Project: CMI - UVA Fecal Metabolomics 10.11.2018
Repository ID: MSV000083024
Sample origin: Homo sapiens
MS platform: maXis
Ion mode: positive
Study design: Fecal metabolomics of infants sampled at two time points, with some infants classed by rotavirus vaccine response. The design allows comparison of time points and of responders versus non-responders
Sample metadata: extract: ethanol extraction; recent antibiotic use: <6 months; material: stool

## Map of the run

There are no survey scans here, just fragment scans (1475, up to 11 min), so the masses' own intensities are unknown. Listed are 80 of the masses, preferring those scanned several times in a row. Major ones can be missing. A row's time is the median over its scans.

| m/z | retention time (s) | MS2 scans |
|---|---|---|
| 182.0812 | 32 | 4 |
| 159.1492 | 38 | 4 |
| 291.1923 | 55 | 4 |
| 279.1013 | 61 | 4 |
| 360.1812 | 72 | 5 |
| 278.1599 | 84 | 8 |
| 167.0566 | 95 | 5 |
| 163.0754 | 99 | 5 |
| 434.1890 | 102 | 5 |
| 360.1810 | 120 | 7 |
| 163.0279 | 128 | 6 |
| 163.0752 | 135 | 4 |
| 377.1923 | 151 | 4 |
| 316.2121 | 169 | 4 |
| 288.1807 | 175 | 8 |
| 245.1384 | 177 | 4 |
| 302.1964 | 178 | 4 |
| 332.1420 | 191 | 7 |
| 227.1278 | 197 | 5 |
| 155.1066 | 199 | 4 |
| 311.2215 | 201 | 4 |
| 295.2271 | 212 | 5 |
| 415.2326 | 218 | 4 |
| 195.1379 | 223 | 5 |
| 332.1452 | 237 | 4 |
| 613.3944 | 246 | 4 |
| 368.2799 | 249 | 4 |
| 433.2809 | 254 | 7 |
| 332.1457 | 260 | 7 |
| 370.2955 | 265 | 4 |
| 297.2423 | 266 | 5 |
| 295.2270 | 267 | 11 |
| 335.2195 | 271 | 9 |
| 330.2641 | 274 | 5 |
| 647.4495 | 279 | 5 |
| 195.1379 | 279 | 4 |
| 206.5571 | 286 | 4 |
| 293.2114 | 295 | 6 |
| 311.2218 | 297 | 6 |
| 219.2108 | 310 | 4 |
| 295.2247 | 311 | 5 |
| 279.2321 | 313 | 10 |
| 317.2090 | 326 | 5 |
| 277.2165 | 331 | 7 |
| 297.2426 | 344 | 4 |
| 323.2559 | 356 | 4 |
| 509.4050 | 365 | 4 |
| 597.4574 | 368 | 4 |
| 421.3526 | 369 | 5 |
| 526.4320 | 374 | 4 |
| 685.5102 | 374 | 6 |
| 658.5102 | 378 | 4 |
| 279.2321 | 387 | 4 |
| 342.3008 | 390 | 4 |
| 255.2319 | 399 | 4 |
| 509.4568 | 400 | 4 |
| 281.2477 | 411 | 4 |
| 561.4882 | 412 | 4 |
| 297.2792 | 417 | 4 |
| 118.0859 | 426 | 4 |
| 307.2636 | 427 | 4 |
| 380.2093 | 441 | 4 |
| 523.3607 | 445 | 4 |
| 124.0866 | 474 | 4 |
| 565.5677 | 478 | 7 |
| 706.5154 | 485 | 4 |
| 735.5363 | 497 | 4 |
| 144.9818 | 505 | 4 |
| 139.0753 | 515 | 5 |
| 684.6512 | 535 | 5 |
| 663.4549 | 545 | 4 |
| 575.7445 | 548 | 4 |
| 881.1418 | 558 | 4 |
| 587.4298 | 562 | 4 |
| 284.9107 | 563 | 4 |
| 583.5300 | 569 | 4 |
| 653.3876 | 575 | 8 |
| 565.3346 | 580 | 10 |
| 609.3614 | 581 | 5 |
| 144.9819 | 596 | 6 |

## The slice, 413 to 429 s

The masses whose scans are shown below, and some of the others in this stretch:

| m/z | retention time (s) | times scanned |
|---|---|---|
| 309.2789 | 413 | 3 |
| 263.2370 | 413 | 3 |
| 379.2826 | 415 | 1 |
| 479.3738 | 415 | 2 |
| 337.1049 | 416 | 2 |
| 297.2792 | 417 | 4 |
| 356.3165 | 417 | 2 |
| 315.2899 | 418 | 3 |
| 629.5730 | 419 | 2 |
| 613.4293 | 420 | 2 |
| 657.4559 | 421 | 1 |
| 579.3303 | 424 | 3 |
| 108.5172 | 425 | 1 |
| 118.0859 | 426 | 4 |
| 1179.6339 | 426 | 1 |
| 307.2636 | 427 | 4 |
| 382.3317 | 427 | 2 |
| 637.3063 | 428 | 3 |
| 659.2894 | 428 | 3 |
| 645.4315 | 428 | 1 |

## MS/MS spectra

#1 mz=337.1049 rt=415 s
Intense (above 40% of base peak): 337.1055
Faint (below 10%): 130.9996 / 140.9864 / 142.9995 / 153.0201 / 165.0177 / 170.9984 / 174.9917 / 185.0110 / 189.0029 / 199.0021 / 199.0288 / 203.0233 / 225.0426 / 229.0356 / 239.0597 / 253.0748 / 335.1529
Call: Ion formula probably C18H18NaO5+. A better scan would help confirm this.

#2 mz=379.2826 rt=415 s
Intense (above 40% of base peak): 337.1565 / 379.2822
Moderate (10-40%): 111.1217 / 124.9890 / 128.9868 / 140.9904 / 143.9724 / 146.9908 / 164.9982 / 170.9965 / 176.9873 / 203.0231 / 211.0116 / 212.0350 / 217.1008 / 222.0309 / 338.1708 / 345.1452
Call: Ion formula probably C21H40NaO4+. This ion alone may not settle the call. Some main peaks are unassigned, so the spectrum may be mixed.

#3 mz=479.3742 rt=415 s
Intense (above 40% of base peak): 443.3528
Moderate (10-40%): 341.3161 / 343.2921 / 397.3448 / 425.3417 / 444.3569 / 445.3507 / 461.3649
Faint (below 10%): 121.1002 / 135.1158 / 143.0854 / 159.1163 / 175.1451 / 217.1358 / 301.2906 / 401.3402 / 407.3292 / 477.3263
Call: C29H51O5+; most likely C29H50O5 as [M+H]+. No structure assigned.

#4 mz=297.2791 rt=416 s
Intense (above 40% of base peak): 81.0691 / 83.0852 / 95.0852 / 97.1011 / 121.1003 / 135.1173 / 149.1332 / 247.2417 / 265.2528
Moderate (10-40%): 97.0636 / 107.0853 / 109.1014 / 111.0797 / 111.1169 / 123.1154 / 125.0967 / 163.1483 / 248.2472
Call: C19H37O2+; most likely C19H36O2 as [M+H]+. No structure assigned.
Peak assignments:
  m/z 265.2528 C18H33O+ loss of CH4O
  m/z 247.2417 C18H31+
  m/z 163.1483 C12H19+
  m/z 135.1173 C10H15+
  m/z 125.0967 C8H13O+ loss of C11H24O
  m/z 121.1003 C9H13+
  m/z 111.1169 C8H15+ loss of C11H22O2
  m/z 111.0797 C7H11O+ loss of C12H26O
  m/z 109.1014 C8H13+ loss of C11H24O2
  m/z 107.0853 C8H11+
  m/z 97.1011 C7H13+
  m/z 97.0636 C6H9O+
  m/z 95.0852 C7H11+
  m/z 83.0852 C6H11+
  m/z 81.0691 C6H9+

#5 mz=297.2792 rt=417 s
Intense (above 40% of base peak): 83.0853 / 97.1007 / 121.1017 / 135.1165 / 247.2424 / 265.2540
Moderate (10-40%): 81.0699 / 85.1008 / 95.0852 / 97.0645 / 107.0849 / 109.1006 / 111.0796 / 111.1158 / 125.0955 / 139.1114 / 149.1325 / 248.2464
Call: C19H37O2+; most likely C19H36O2 as [M+H]+. No structure assigned.
Peak assignments:
  m/z 247.2424 C18H31+
  m/z 149.1325 C11H17+
  m/z 139.1114 C9H15O+ loss of C10H22O
  m/z 135.1165 C10H15+
  m/z 125.0955 C8H13O+ loss of C11H24O
  m/z 121.1017 C9H13+
  m/z 111.1158 C8H15+ loss of C11H22O2
  m/z 111.0796 C7H11O+ loss of C12H26O
  m/z 109.1006 C8H13+ loss of C11H24O2
  m/z 107.0849 C8H11+
  m/z 97.1007 C7H13+
  m/z 97.0645 C6H9O+
  m/z 95.0852 C7H11+
  m/z 85.1008 C6H13+
  m/z 83.0853 C6H11+
  m/z 81.0699 C6H9+

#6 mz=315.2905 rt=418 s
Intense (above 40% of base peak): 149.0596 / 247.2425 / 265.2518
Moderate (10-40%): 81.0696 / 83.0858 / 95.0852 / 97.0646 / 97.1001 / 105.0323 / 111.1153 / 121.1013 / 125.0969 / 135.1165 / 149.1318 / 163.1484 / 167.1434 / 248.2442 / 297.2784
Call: C19H39O3+; most likely C19H38O3 as [M+H]+. No structure assigned.
Peak assignments:
  m/z 297.2784 C19H37O2+ loss of H2O
  m/z 265.2518 C18H33O+
  m/z 167.1434 C11H19O+
  m/z 163.1484 C12H19+
  m/z 149.1318 C11H17+
  m/z 135.1165 C10H15+
  m/z 121.1013 C9H13+
  m/z 97.1001 C7H13+
  m/z 97.0646 C6H9O+
  m/z 95.0852 C7H11+
  m/z 83.0858 C6H11+
  m/z 81.0696 C6H9+
Candidates for C19H38O3 [M+H]+, with the chance of each:
  6% methyl 8-hydroxyoctadecanoate, CCCCCCCCCCC(O)CCCCCCC(=O)OC
  4% methyl (9R)-9-hydroxyoctadecanoate, CCCCCCCCCC(O)CCCCCCCC(=O)OC
  3% methyl 13-hydroxyoctadecanoate, CCCCCC(O)CCCCCCCCCCCC(=O)OC
  3% Octadecanoic acid, 7-hydroxy-, methyl ester, CCCCCCCCCCCC(O)CCCCCC(=O)OC
  84% none of these

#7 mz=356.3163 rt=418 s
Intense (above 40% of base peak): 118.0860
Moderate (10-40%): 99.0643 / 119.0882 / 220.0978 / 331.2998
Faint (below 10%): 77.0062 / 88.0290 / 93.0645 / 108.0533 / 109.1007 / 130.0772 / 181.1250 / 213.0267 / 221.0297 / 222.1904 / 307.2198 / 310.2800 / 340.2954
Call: [M+H]+ of C21H41NO3; a weak lead is N-Palmitoyl valine, CCCCCCCCCCCCCCCC(=O)NC(C(=O)O)C(C)C or something close to it. Class: Carboxylic acids and derivatives.
Peak assignments:
  m/z 118.0860 C5H12NO2+
  m/z 109.1007 C8H13+

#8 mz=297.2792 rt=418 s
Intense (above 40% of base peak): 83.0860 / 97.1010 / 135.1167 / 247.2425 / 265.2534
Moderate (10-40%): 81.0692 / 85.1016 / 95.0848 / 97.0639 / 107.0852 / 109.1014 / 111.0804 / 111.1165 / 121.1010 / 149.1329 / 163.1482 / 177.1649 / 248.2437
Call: Appears at about the same time as scan 6, and together they fit one molecule, C19H38O3, as [M+H]+ there and [M+H-H2O]+ here. So this ion is probably C19H37O2+.
Peak assignments:
  m/z 163.1482 C12H19+
  m/z 149.1329 C11H17+
  m/z 135.1167 C10H15+
  m/z 121.1010 C9H13+
  m/z 111.1165 C8H15+ loss of C11H22O2
  m/z 111.0804 C7H11O+ loss of C12H26O
  m/z 109.1014 C8H13+ loss of C11H24O2
  m/z 107.0852 C8H11+
  m/z 97.1010 C7H13+
  m/z 97.0639 C6H9O+
  m/z 95.0848 C7H11+
  m/z 85.1016 C6H13+
  m/z 83.0860 C6H11+
  m/z 81.0692 C6H9+

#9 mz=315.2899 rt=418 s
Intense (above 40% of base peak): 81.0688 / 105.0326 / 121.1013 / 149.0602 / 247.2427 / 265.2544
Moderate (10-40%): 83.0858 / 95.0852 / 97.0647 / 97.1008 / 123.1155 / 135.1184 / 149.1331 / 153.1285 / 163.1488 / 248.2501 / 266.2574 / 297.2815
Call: Composition C19H39O3+; not identified further. This ion alone may not settle the call.

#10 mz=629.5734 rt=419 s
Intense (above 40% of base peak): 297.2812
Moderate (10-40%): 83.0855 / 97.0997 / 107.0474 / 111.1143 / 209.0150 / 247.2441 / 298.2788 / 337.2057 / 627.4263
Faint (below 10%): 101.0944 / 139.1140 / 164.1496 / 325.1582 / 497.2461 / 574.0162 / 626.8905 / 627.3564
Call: Ion formula probably C38H77O6+. A better scan would help confirm this.

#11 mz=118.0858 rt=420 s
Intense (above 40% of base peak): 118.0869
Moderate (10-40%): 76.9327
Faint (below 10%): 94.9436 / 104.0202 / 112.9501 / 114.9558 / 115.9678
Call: Ion formula probably C5H12NO2+. A better scan would help confirm this.

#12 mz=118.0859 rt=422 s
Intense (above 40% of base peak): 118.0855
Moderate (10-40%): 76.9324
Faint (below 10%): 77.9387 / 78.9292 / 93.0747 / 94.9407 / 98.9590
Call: Likely inorganic or metal-containing ion.

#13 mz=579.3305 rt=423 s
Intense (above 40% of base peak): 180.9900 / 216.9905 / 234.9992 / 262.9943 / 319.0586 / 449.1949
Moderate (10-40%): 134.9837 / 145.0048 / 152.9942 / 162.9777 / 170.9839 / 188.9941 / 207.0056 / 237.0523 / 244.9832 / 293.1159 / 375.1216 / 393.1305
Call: Ion formula probably C28H52O10P+.
Peak assignments:
  m/z 393.1305 C16H26O9P+ loss of C12H26O
  m/z 293.1159 C19H17O3+
  m/z 262.9943 C8H8O8P+
  m/z 244.9832 C8H6O7P+
  m/z 237.0523 C8H14O6P+
  m/z 234.9992 C7H8O7P+
  m/z 207.0056 C6H8O6P+
  m/z 188.9941 C6H6O5P+
  m/z 180.9900 C4H6O6P+
  m/z 170.9839 C6H4O4P+
  m/z 162.9777 C4H4O5P+
  m/z 152.9942 C3H6O5P+
  m/z 145.0048 C5H6O3P+
  m/z 134.9837 C3H4O4P+

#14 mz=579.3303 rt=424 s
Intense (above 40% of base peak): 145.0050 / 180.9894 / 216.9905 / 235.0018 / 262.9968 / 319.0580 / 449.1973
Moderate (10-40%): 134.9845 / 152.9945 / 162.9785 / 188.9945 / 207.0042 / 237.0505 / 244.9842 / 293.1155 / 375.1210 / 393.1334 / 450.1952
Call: Ion formula probably C28H52O10P+.

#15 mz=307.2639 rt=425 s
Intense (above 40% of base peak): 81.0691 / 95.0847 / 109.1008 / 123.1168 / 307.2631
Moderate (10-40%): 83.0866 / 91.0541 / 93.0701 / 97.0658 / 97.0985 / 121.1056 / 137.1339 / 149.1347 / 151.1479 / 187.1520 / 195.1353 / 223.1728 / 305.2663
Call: C20H35O2+; most likely C20H34O2 as [M+H]+. No structure assigned.
Peak assignments:
  m/z 307.2631 precursor
  m/z 151.1479 C11H19+ loss of C9H16O2
  m/z 123.1168 C9H15+ loss of C11H20O2
  m/z 109.1008 C8H13+ loss of C12H22O2
  m/z 95.0847 C7H11+
  m/z 93.0701 C7H9+
  m/z 91.0541 C7H7+
  m/z 81.0691 C6H9+

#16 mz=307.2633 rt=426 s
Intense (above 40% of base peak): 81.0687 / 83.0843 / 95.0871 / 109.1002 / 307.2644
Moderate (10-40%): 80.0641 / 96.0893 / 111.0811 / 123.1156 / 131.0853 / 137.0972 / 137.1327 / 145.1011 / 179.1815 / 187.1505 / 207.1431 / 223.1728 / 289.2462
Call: Small ions: 137.1327 C10H17+.

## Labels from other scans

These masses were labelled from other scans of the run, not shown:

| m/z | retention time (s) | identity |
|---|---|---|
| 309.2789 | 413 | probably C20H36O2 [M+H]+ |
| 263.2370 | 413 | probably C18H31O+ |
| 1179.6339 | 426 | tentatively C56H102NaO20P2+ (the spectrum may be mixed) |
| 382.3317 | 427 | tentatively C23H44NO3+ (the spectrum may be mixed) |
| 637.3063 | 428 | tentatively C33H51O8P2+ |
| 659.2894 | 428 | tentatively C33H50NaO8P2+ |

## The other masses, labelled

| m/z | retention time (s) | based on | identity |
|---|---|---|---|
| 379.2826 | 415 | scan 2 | tentatively C21H40NaO4+ (the spectrum may be mixed) |
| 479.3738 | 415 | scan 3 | probably C29H50O5 [M+H]+ |
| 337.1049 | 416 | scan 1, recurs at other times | tentatively C18H18NaO5+ (perhaps background, or a peak's tail) |
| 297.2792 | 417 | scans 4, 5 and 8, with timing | probably [M+H-H2O]+ of the molecule that gives 315.2899 (C19H38O3) |
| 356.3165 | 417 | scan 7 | tentatively N-Palmitoyl valine or an isomer, C21H41NO3 [M+H]+ |
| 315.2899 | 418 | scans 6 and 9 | probably C19H38O3 [M+H]+ |
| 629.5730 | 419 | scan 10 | tentatively C38H77O6+ |
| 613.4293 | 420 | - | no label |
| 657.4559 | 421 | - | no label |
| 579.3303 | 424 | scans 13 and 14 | tentatively C28H52O10P+ |
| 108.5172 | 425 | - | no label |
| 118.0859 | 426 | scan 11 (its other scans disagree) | tentatively C5H12NO2+ |
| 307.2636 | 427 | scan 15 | probably C20H34O2 [M+H]+ |
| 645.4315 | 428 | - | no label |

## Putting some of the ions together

- At 418 s, 2 masses probably come from one molecule, C19H38O3: 315.2899 [M+H]+ and 297.2792 [M+H-H2O]+.